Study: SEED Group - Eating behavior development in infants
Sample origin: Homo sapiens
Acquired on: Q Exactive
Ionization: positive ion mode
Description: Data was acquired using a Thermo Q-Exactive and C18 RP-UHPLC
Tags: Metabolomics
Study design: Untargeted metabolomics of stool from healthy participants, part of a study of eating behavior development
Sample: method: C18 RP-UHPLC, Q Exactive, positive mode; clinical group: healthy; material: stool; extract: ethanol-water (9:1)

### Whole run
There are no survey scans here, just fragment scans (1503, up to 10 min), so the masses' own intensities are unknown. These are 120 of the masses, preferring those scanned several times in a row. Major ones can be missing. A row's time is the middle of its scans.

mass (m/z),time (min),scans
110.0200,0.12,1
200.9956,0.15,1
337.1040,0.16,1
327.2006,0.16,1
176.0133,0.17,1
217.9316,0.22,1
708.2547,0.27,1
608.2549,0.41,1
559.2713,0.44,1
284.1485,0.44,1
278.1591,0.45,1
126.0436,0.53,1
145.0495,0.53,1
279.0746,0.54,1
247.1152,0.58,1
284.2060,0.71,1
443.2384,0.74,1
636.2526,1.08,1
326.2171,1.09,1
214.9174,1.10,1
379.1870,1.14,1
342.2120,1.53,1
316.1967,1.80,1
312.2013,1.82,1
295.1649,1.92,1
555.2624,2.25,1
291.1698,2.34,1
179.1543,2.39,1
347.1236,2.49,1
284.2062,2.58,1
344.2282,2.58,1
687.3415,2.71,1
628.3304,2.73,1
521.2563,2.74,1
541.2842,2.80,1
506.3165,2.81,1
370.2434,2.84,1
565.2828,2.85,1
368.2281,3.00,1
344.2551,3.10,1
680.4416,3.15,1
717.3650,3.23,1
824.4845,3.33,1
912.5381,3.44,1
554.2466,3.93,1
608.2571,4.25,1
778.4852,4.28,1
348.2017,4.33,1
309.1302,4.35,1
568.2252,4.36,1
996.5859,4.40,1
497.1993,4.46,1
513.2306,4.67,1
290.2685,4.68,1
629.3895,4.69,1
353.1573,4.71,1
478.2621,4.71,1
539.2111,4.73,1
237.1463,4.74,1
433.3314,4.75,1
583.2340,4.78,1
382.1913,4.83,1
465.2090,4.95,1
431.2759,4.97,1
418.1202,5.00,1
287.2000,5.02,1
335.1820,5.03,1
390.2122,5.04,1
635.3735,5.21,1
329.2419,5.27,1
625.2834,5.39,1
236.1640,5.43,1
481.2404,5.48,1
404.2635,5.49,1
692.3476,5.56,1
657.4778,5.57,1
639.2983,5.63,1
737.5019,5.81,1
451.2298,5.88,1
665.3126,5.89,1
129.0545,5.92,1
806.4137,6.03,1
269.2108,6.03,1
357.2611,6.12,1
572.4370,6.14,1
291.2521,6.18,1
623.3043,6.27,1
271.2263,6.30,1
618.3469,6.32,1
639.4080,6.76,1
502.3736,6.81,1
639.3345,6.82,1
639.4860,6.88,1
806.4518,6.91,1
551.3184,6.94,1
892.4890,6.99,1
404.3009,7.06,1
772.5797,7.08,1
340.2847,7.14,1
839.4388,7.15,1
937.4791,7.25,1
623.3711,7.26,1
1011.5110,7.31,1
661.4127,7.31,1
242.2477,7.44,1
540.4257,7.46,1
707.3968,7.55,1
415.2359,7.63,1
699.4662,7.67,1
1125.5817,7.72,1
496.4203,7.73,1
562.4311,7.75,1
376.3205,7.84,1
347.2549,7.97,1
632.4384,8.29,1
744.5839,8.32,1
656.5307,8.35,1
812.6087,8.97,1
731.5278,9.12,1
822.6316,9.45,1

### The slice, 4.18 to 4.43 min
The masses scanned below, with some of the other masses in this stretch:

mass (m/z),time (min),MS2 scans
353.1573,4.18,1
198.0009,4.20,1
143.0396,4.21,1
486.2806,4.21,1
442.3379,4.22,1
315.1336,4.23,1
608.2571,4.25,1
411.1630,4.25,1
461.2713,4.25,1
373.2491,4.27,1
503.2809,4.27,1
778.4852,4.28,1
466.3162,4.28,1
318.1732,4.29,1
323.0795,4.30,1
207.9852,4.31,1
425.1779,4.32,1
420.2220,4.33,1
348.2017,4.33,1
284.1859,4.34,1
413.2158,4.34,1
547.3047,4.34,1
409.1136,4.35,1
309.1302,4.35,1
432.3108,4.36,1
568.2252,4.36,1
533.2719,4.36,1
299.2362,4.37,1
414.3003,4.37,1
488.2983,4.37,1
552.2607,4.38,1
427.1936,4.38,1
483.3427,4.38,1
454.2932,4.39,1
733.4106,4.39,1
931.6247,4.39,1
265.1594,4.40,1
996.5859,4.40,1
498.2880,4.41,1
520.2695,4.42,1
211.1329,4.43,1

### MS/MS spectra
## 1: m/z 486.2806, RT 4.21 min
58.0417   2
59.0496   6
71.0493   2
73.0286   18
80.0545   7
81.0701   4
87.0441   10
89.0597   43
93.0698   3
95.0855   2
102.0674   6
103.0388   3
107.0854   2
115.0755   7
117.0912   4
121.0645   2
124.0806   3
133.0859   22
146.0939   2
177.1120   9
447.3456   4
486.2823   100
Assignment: Ion C26H41NNaO6+, likely [M+Na]+ of C26H41NO6; structure open. Another ion of the same compound would help confirm this. (p = 0.76).
Peak assignments:
  59.0496 = C3H7O+
  71.0493 = C4H7O+
  73.0286 = C3H5O2+
  81.0701 = C6H9+
  87.0441 = C4H7O2+
  93.0698 = C7H9+
  95.0855 = C7H11+
  103.0388 = C4H7O3+
  107.0854 = C8H11+
  115.0755 = C6H11O2+
  117.0912 = C6H13O2+
  121.0645 = C8H9O+
  146.0939 = C8H13NNa+
  486.2823 = precursor

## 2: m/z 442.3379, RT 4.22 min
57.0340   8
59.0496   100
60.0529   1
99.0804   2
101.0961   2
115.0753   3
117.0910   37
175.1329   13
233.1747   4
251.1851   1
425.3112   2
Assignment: Likely PPG (7), CC(O)COC(C)COC(C)COC(C)COC(C)COC(C)COC(C)CO (C21H44O8, [M+NH4]+). (p = 0.86). Likely class: Organooxygen compounds.
Structure candidates for C21H44O8 [M+NH4]+, most likely first:
  PPG (7), CC(O)COC(C)COC(C)COC(C)COC(C)COC(C)COC(C)CO (0.86)
  CC(O)COCC(C)OCC(C)OCC(C)OCC(C)OCC(C)OCC(C)O (0.03)
  none of these (0.11)
Peak assignments:
  57.0340 = C3H5O+
  59.0496 = C3H7O+
  117.0910 = C6H13O2+
  175.1329 = C9H19O3+

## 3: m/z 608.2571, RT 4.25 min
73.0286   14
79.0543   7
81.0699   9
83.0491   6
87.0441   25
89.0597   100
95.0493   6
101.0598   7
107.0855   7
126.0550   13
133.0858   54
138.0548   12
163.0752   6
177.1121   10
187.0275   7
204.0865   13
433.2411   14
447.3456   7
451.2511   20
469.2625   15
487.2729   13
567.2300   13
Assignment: Fragments with one fitting formula: 107.0855 C8H11+, 101.0598 C5H9O2+, 95.0493 C6H7O+, 89.0597 C4H9O2+, 87.0441 C4H7O2+, 81.0699 C6H9+, 79.0543 C6H7+, 73.0286 C3H5O2+. Commonly read as 89.0597 (polyethylene glycol unit), though other structures fit.

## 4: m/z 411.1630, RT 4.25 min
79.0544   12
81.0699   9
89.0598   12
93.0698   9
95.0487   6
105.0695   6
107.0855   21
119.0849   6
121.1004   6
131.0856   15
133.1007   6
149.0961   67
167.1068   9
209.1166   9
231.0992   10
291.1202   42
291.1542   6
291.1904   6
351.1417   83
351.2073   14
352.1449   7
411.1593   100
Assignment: Mass differences fit C2H4O2 to 351.1417, C6H12O6 to 231.0992. Fragments with one fitting formula: 131.0856 C10H11+, 119.0849 C9H11+, 107.0855 C8H11+, 105.0695 C8H9+, 93.0698 C7H9+, 89.0598 C4H9O2+, 81.0699 C6H9+, 79.0544 C6H7+. Candidate ion formulas, none certain: C18H28NaO9+, score 0.11.

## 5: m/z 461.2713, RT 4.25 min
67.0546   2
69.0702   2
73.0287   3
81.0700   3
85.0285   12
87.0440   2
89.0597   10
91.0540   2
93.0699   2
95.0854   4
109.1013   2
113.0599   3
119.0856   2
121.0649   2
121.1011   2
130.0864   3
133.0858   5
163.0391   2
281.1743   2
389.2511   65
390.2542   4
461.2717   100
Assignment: Ion C21H42NaO9+, likely [M+Na]+ of C21H42O9; structure open. A better scan would help confirm this. (p = 0.85).
Structure candidates for C21H42O9 [M+Na]+, most likely first:
  CCCCCCOCCOCCOCCOCCOCCOCCOCCC(=O)O (0.31)
  CC(O)COC(C)COC(C)COC(C)COC(C)COC(C)COCCC(=O)O (0.14)
  none of these (0.55)
Peak assignments:
  73.0287 = C3H5O2+
  81.0700 = C6H9+
  85.0285 = C4H5O2+
  89.0597 = C4H9O2+
  95.0854 = C7H11+
  113.0599 = C6H9O2+
  461.2717 = precursor

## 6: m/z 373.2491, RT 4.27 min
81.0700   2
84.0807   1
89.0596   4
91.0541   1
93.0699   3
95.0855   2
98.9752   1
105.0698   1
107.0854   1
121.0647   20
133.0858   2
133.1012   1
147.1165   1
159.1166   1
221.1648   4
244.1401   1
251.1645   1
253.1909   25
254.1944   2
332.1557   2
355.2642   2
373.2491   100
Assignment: Ion formula probably C22H33N2O3+. (p = 0.59).
Peak assignments:
  81.0700 = C6H9+
  84.0807 = C5H10N+
  91.0541 = C7H7+
  93.0699 = C7H9+
  95.0855 = C7H11+
  105.0698 = C8H9+
  107.0854 = C8H11+
  121.0647 = C8H9O+
  147.1165 = C11H15+
  159.1166 = C12H15+
  221.1648 = C13H21N2O+
  251.1645 = C15H23O3+
  253.1909 = C14H25N2O2+
  373.2491 = precursor

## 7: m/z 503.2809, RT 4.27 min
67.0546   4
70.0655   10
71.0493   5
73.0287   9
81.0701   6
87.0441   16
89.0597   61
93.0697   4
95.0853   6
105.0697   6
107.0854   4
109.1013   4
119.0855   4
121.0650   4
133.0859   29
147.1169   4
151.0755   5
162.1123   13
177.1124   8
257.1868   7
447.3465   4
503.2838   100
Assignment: Fragments with one fitting formula: 147.1169 C11H15+, 121.0650 C8H9O+, 119.0855 C9H11+, 109.1013 C8H13+, 107.0854 C8H11+, 105.0697 C8H9+, 95.0853 C7H11+, 93.0697 C7H9+, 89.0597 C4H9O2+, 87.0441 C4H7O2+, 81.0701 C6H9+, 73.0287 C3H5O2+, 71.0493 C4H7O+, 70.0655 C4H8N+, 67.0546 C5H7+. Commonly read as 89.0597 (polyethylene glycol unit), 70.0655 (proline immonium), though other structures fit.

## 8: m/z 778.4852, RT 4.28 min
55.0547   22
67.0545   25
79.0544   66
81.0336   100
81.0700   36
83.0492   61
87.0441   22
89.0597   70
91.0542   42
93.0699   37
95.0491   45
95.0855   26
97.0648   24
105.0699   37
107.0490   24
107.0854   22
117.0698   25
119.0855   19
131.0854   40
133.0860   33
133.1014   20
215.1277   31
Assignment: Fragments with one fitting formula: 131.0854 C10H11+, 119.0855 C9H11+, 117.0698 C9H9+, 107.0854 C8H11+, 105.0699 C8H9+, 95.0855 C7H11+, 93.0699 C7H9+, 91.0542 C7H7+, 89.0597 C4H9O2+, 87.0441 C4H7O2+, 81.0700 C6H9+, 81.0336 C5H5O+, 79.0544 C6H7+, 67.0545 C5H7+, 55.0547 C4H7+. Commonly read as 91.0542 (benzyl or tropylium), 89.0597 (polyethylene glycol unit), though other structures fit.

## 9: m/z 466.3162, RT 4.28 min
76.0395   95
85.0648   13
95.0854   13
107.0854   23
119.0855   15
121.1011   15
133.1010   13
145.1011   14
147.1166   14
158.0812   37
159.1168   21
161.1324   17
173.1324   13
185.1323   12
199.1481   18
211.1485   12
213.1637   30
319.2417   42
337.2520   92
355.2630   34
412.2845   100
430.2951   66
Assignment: Tentatively glycohyocholic acid, CC(CCC(=O)NCC(=O)O)C1CCC2C3C(O)C(O)C4CC(O)CCC4(C)C3CCC12C (C26H43NO6, [M+H]+). (p = 0.67). Likely class: Steroids and steroid derivatives.
Structure candidates for C26H43NO6 [M+H]+, most likely first:
  glycohyocholic acid, CC(CCC(=O)NCC(=O)O)C1CCC2C3C(O)C(O)C4CC(O)CCC4(C)C3CCC12C (0.67)
  none of these (0.33)
Peak assignments:
  76.0395 = C2H6NO2+
  85.0648 = C5H9O+
  95.0854 = C7H11+
  107.0854 = C8H11+
  119.0855 = C9H11+
  145.1011 = C11H13+
  147.1166 = C11H15+
  158.0812 = C7H12NO3+
  159.1168 = C12H15+
  161.1324 = C12H17+
  173.1324 = C13H17+
  185.1323 = C14H17+
  199.1481 = C15H19+
  211.1485 = C16H19+
  213.1637 = C16H21+
  319.2417 = C24H31+
  337.2520 = C24H33O+
  355.2630 = C24H35O2+
  412.2845 = C26H38NO3+ (loss of 3 H2O)
  430.2951 = C26H40NO4+ (loss of 2 H2O)

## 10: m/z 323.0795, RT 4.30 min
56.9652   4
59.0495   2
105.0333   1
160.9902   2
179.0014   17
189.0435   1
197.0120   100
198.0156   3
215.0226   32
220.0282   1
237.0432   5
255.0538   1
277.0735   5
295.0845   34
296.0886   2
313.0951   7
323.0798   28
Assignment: Reads as metal adduct ion. (p = 0.71)

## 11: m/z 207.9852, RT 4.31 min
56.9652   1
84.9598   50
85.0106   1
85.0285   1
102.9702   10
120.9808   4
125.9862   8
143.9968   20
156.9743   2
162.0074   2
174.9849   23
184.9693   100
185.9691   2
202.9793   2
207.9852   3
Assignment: Reads as inorganic or metal-containing ion. (p = 0.80)

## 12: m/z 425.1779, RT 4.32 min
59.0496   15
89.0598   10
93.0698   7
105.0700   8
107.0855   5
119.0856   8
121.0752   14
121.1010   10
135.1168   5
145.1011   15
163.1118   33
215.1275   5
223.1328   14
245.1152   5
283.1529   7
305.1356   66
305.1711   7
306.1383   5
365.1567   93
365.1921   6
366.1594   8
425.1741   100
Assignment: Mass differences fit C2H4O2 to 365.1567. Fragments with one fitting formula: 145.1011 C11H13+, 135.1168 C10H15+, 121.0752 C7H9N2+, 119.0856 C9H11+, 107.0855 C8H11+, 105.0700 C8H9+, 93.0698 C7H9+, 89.0598 C4H9O2+, 59.0496 C3H7O+. Candidate ion formulas, none certain: C17H25N6O7+, score 0.11.

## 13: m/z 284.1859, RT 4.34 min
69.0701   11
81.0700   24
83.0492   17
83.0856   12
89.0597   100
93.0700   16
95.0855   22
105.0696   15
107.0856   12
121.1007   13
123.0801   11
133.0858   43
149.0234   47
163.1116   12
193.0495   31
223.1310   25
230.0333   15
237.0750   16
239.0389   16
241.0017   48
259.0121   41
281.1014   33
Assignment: Ion formula probably C15H26NO4+. (p = 0.82).
Peak assignments:
  69.0701 = C5H9+
  81.0700 = C6H9+
  83.0492 = C5H7O+
  83.0856 = C6H11+
  93.0700 = C7H9+
  95.0855 = C7H11+
  105.0696 = C8H9+
  107.0856 = C8H11+
  123.0801 = C8H11O+
  149.0234 = C8H5O3+
  163.1116 = C11H15O+

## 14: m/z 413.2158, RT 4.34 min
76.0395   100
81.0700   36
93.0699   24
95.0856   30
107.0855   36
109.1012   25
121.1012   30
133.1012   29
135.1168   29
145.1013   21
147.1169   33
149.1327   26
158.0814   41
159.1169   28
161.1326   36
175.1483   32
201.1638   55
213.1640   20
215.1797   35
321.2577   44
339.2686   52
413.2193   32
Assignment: Ion formula probably C21H33O8+. The call may need more than this one scan. (p = 0.60).
Peak assignments:
  81.0700 = C6H9+
  93.0699 = C7H9+
  95.0856 = C7H11+
  107.0855 = C8H11+
  109.1012 = C8H13+
  135.1168 = C10H15+
  145.1013 = C11H13+
  147.1169 = C11H15+
  149.1327 = C11H17+
  159.1169 = C12H15+
  161.1326 = C12H17+
  175.1483 = C13H19+
  201.1638 = C15H21+
  213.1640 = C16H21+
  215.1797 = C16H23+
  413.2193 = precursor

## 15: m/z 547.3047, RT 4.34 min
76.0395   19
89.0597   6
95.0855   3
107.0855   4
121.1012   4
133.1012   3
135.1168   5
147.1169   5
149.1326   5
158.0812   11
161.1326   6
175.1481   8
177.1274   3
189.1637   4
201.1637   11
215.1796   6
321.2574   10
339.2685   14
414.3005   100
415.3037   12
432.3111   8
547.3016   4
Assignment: The ion is C26H47N2O8S+.

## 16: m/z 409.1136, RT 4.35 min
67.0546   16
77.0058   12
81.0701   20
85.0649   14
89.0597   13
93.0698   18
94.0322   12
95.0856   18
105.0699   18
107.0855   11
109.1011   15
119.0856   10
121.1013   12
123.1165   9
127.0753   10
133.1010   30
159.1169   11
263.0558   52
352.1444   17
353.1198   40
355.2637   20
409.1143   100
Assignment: Mass differences fit C6H10O4 to 263.0558. Fragments with one fitting formula: 159.1169 C12H15+, 123.1165 C9H15+, 119.0856 C9H11+, 109.1011 C8H13+, 107.0855 C8H11+, 105.0699 C8H9+, 95.0856 C7H11+, 93.0698 C7H9+, 89.0597 C4H9O2+, 81.0701 C6H9+, 67.0546 C5H7+. Commonly read as 89.0597 (polyethylene glycol unit), though other structures fit.

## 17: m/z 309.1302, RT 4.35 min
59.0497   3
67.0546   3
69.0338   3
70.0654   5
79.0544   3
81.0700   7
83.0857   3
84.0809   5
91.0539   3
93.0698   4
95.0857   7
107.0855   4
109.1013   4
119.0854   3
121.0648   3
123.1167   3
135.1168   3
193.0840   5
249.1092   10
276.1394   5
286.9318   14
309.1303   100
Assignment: Mass differences fit C2H4O2 to 249.1092. Fragments with one fitting formula: 135.1168 C10H15+, 123.1167 C9H15+, 119.0854 C9H11+, 109.1013 C8H13+, 107.0855 C8H11+, 95.0857 C7H11+, 93.0698 C7H9+, 91.0539 C7H7+, 84.0809 C5H10N+, 83.0857 C6H11+, 81.0700 C6H9+, 79.0544 C6H7+, 70.0654 C4H8N+, 69.0338 C4H5O+, 67.0546 C5H7+, 59.0497 C3H7O+. Commonly read as 91.0539 (benzyl or tropylium), 84.0809 (lysine or pipecolate immonium), 70.0654 (proline immonium), though other structures fit.

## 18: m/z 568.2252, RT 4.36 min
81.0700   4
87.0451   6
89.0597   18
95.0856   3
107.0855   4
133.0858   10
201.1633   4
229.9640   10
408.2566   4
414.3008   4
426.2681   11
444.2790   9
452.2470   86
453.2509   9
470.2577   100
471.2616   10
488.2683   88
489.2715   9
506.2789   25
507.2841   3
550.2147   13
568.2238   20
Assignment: Mass differences fit H2O to 550.2147, SO3 to 488.2683. Fragments with one fitting formula: 89.0597 C4H9O2+. Commonly read as 89.0597 (polyethylene glycol unit), though other structures fit.

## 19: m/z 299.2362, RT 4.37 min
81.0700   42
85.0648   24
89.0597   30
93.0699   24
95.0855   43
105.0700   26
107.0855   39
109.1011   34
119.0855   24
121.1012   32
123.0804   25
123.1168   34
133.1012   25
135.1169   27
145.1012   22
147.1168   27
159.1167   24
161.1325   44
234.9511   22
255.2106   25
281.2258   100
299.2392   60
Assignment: Mass differences fit H2O to 281.2258. Fragments with one fitting formula: 161.1325 C12H17+, 159.1167 C12H15+, 147.1168 C11H15+, 145.1012 C11H13+, 135.1169 C10H15+, 123.1168 C9H15+, 119.0855 C9H11+, 109.1011 C8H13+, 107.0855 C8H11+, 105.0700 C8H9+, 95.0855 C7H11+, 93.0699 C7H9+, 89.0597 C4H9O2+, 81.0700 C6H9+. Commonly read as 89.0597 (polyethylene glycol unit), though other structures fit. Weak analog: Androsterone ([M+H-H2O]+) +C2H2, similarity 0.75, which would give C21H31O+.

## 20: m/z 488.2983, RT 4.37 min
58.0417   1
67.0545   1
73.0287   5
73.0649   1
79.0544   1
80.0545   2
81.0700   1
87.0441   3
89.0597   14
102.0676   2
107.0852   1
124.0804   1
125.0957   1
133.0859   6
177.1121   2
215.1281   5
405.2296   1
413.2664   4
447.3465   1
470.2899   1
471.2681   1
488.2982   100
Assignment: Ion C26H43NNaO6+, likely [M+Na]+ of C26H43NO6; structure open. (p = 0.94).
Peak assignments:
  67.0545 = C5H7+
  73.0287 = C3H5O2+
  73.0649 = C4H9O+
  79.0544 = C6H7+
  81.0700 = C6H9+
  87.0441 = C4H7O2+
  107.0852 = C8H11+
  125.0957 = C8H13O+
  215.1281 = C11H19O4+
  413.2664 = C24H38NaO4+ (loss of C2H5NO2)
  470.2899 = C26H41NNaO5+ (loss of H2O)
  488.2982 = precursor

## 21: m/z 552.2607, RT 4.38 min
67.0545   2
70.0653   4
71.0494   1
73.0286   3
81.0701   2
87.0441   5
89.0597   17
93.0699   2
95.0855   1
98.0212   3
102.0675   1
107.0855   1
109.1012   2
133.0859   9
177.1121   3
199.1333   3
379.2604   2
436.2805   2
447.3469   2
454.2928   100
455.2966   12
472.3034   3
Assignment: Ion C26H43NNaO8S+, likely [M+Na]+ of C26H43NO8S; structure open. (p = 0.92). Likely class: Steroids and steroid derivatives.
Peak assignments:
  70.0653 = C4H8N+
  87.0441 = C4H7O2+
  89.0597 = C4H9O2+
  454.2928 = C26H41NNaO4+ (loss of H2O4S)

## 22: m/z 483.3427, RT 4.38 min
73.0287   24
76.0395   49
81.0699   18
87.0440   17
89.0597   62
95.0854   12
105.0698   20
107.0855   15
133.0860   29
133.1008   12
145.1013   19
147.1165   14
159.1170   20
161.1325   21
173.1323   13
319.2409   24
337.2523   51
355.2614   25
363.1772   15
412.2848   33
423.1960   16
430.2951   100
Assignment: Comes out with scan 20, and together they fit one molecule, C26H43NO6, as [M+Na]+ there and [M+NH4]+ here. Likely glycohyocholic acid, CC(CCC(=O)NCC(=O)O)C1CCC2C3C(O)C(O)C4CC(O)CCC4(C)C3CCC12C or a close isomer (C26H43NO6, [M+NH4]+). (p = 0.76). Likely class: Steroids and steroid derivatives.
Structure candidates for C26H43NO6 [M+NH4]+, most likely first:
  glycohyocholic acid, CC(CCC(=O)NCC(=O)O)C1CCC2C3C(O)C(O)C4CC(O)CCC4(C)C3CCC12C (0.41)
  CC(CCC(=O)NCC(=O)O)C1CCC2C3(O)CCC4CC(O)CCC4(C)C3CC(O)C12C (0.06)
  CC(CCC(=O)NCC(=O)O)C1CCC2C3CC(O)C4(O)CC(O)CCC4(C)C3CCC12C (0.05)
  none of these (0.48)
Peak assignments:
  73.0287 = C3H5O2+
  76.0395 = C2H6NO2+
  81.0699 = C6H9+
  87.0440 = C4H7O2+
  95.0854 = C7H11+
  105.0698 = C8H9+
  107.0855 = C8H11+
  145.1013 = C11H13+
  147.1165 = C11H15+
  159.1170 = C12H15+
  161.1325 = C12H17+
  173.1323 = C13H17+
  319.2409 = C24H31+
  337.2523 = C24H33O+
  355.2614 = C24H35O2+
  412.2848 = C26H38NO3+
  430.2951 = C26H40NO4+ (loss of 2 H2O + NH3)

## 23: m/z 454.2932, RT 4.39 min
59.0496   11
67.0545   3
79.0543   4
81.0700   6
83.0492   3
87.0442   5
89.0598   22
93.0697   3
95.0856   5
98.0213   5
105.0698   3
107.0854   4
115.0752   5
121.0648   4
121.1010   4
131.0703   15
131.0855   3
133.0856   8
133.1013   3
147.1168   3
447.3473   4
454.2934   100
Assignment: Fragments with one fitting formula: 147.1168 C11H15+, 131.0855 C10H11+, 107.0854 C8H11+, 105.0698 C8H9+, 95.0856 C7H11+, 93.0697 C7H9+, 89.0598 C4H9O2+, 87.0442 C4H7O2+, 81.0700 C6H9+, 79.0543 C6H7+, 67.0545 C5H7+, 59.0496 C3H7O+. Commonly read as 89.0598 (polyethylene glycol unit), though other structures fit. Candidate ion formulas, none certain: C21H45NO7P+, score 0.41.

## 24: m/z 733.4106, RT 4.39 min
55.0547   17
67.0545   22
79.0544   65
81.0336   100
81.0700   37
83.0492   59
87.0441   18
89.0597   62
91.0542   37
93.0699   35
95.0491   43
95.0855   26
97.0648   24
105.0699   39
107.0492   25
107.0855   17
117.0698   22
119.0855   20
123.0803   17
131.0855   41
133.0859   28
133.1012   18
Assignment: Fragments with one fitting formula: 131.0855 C10H11+, 119.0855 C9H11+, 117.0698 C9H9+, 107.0855 C8H11+, 105.0699 C8H9+, 95.0855 C7H11+, 93.0699 C7H9+, 91.0542 C7H7+, 89.0597 C4H9O2+, 87.0441 C4H7O2+, 81.0700 C6H9+, 81.0336 C5H5O+, 79.0544 C6H7+, 67.0545 C5H7+, 55.0547 C4H7+. Commonly read as 91.0542 (benzyl or tropylium), 89.0597 (polyethylene glycol unit), though other structures fit.

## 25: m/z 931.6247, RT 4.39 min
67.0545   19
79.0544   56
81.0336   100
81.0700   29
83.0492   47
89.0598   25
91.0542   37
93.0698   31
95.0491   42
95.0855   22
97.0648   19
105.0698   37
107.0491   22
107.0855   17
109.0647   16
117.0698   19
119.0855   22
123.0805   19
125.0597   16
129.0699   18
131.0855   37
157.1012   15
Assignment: Appears at about the same time as scan 20, and the two masses fit one molecule, C26H43NO6, as [M+Na]+ there and [2M+H]+ here. So this ion is probably C52H87N2O12+.
Structure candidates for C26H43NO6 [2M+H]+, most likely first:
  glycocholic acid, CC(CCC(=O)NCC(=O)O)C1CCC2C3C(O)CC4CC(O)CCC4(C)C3CC(O)C12C (0.08)
  glycohyocholic acid, CC(CCC(=O)NCC(=O)O)C1CCC2C3C(O)C(O)C4CC(O)CCC4(C)C3CCC12C (0.05)
  none of these (0.87)
Peak assignments:
  67.0545 = C5H7+
  79.0544 = C6H7+
  81.0336 = C5H5O+
  81.0700 = C6H9+
  83.0492 = C5H7O+
  91.0542 = C7H7+
  93.0698 = C7H9+
  95.0491 = C6H7O+
  95.0855 = C7H11+
  97.0648 = C6H9O+
  105.0698 = C8H9+
  107.0491 = C7H7O+
  107.0855 = C8H11+
  109.0647 = C7H9O+
  117.0698 = C9H9+
  119.0855 = C9H11+
  123.0805 = C8H11O+
  125.0597 = C7H9O2+
  129.0699 = C10H9+
  131.0855 = C10H11+
  157.1012 = C12H13+

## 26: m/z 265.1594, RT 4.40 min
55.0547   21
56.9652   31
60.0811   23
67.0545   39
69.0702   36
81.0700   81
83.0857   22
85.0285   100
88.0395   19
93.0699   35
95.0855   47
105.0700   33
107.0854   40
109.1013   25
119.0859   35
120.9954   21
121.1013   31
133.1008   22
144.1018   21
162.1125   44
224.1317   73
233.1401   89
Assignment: Fragments with one fitting formula: 119.0859 C9H11+, 107.0854 C8H11+, 105.0700 C8H9+, 95.0855 C7H11+, 93.0699 C7H9+, 88.0395 C3H6NO2+, 83.0857 C6H11+, 81.0700 C6H9+, 69.0702 C5H9+, 67.0545 C5H7+, 60.0811 C3H10N+, 55.0547 C4H7+.

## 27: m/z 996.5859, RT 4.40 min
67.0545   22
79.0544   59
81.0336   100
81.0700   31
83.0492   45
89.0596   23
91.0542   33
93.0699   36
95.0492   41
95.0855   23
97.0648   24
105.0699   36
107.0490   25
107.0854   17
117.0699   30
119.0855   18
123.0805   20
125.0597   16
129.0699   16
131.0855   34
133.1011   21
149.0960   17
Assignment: Fragments with one fitting formula: 131.0855 C10H11+, 129.0699 C10H9+, 119.0855 C9H11+, 117.0699 C9H9+, 107.0854 C8H11+, 105.0699 C8H9+, 95.0855 C7H11+, 93.0699 C7H9+, 91.0542 C7H7+, 89.0596 C4H9O2+, 81.0700 C6H9+, 81.0336 C5H5O+, 79.0544 C6H7+, 67.0545 C5H7+. Commonly read as 91.0542 (benzyl or tropylium), 89.0596 (polyethylene glycol unit), though other structures fit.

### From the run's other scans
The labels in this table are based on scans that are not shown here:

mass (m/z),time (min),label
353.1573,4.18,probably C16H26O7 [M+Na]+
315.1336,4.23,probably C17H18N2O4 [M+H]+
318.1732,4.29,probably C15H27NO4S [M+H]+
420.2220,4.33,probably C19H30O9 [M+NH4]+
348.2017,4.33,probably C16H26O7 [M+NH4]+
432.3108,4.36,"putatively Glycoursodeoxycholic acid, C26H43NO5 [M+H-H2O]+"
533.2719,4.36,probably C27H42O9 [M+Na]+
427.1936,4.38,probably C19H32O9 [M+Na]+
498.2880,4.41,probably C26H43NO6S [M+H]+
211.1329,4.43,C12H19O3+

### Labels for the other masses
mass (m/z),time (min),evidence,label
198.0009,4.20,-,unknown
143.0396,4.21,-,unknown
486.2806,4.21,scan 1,probably C26H41NO6 [M+Na]+
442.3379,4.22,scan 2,"likely PPG (7), C21H44O8 [M+NH4]+, usually a lab contaminant"
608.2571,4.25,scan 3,unknown
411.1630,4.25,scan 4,unknown
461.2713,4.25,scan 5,probably C21H42O9 [M+Na]+
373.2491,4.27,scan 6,tentatively C22H33N2O3+
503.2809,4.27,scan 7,unknown
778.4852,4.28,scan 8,unknown
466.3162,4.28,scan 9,"tentatively glycohyocholic acid, C26H43NO6 [M+H]+"
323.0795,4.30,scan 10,probably a metal adduct ion
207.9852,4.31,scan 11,probably an inorganic or metal-containing ion
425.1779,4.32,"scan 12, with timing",probably [M+Na]+ of the molecule that gives 420.2220 (C19H30O9)
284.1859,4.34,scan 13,tentatively C15H26NO4+
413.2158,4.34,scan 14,tentatively C21H33O8+
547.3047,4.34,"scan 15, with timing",probably [M+NH4]+ of the molecule that gives 552.2607 (C26H43NO8S)
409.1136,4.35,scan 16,unknown
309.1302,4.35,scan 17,unknown
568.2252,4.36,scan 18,unknown
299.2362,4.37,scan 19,unknown
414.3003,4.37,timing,probably [M+H-2H2O]+ of the molecule that gives 432.3108 (putatively Glycoursodeoxycholic acid)
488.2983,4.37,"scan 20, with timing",probably [M+Na]+ of the molecule that gives 483.3427 (likely glycohyocholic acid or an isomer)
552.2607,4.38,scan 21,probably C26H43NO8S [M+Na]+
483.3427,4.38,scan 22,"likely glycohyocholic acid or an isomer, C26H43NO6 [M+NH4]+"
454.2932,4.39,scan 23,unknown
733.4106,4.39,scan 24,unknown
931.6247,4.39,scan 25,tentatively C52H87N2O12+
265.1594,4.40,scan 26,unknown
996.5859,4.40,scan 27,unknown
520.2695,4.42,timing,probably [M+Na]+ of the molecule that gives 498.2880 (C26H43NO6S)

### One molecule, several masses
- At 4.33 min, 2 masses probably come from one molecule, C19H30O9: 420.2220 [M+NH4]+ and 425.1779 [M+Na]+.
- At 4.36 min, 2 masses probably come from one molecule, putatively Glycoursodeoxycholic acid (C26H43NO5): 432.3108 [M+H-H2O]+ and 414.3003 [M+H-2H2O]+.
- At 4.38 min, 2 masses probably come from one molecule, C26H43NO8S: 552.2607 [M+Na]+ and 547.3047 [M+NH4]+.
- At 4.38 min, 2 masses probably come from one molecule, likely glycohyocholic acid or an isomer (C26H43NO6): 483.3427 [M+NH4]+ and 488.2983 [M+Na]+.
- At 4.41 min, 2 masses probably come from one molecule, C26H43NO6S: 498.2880 [M+H]+ and 520.2695 [M+Na]+.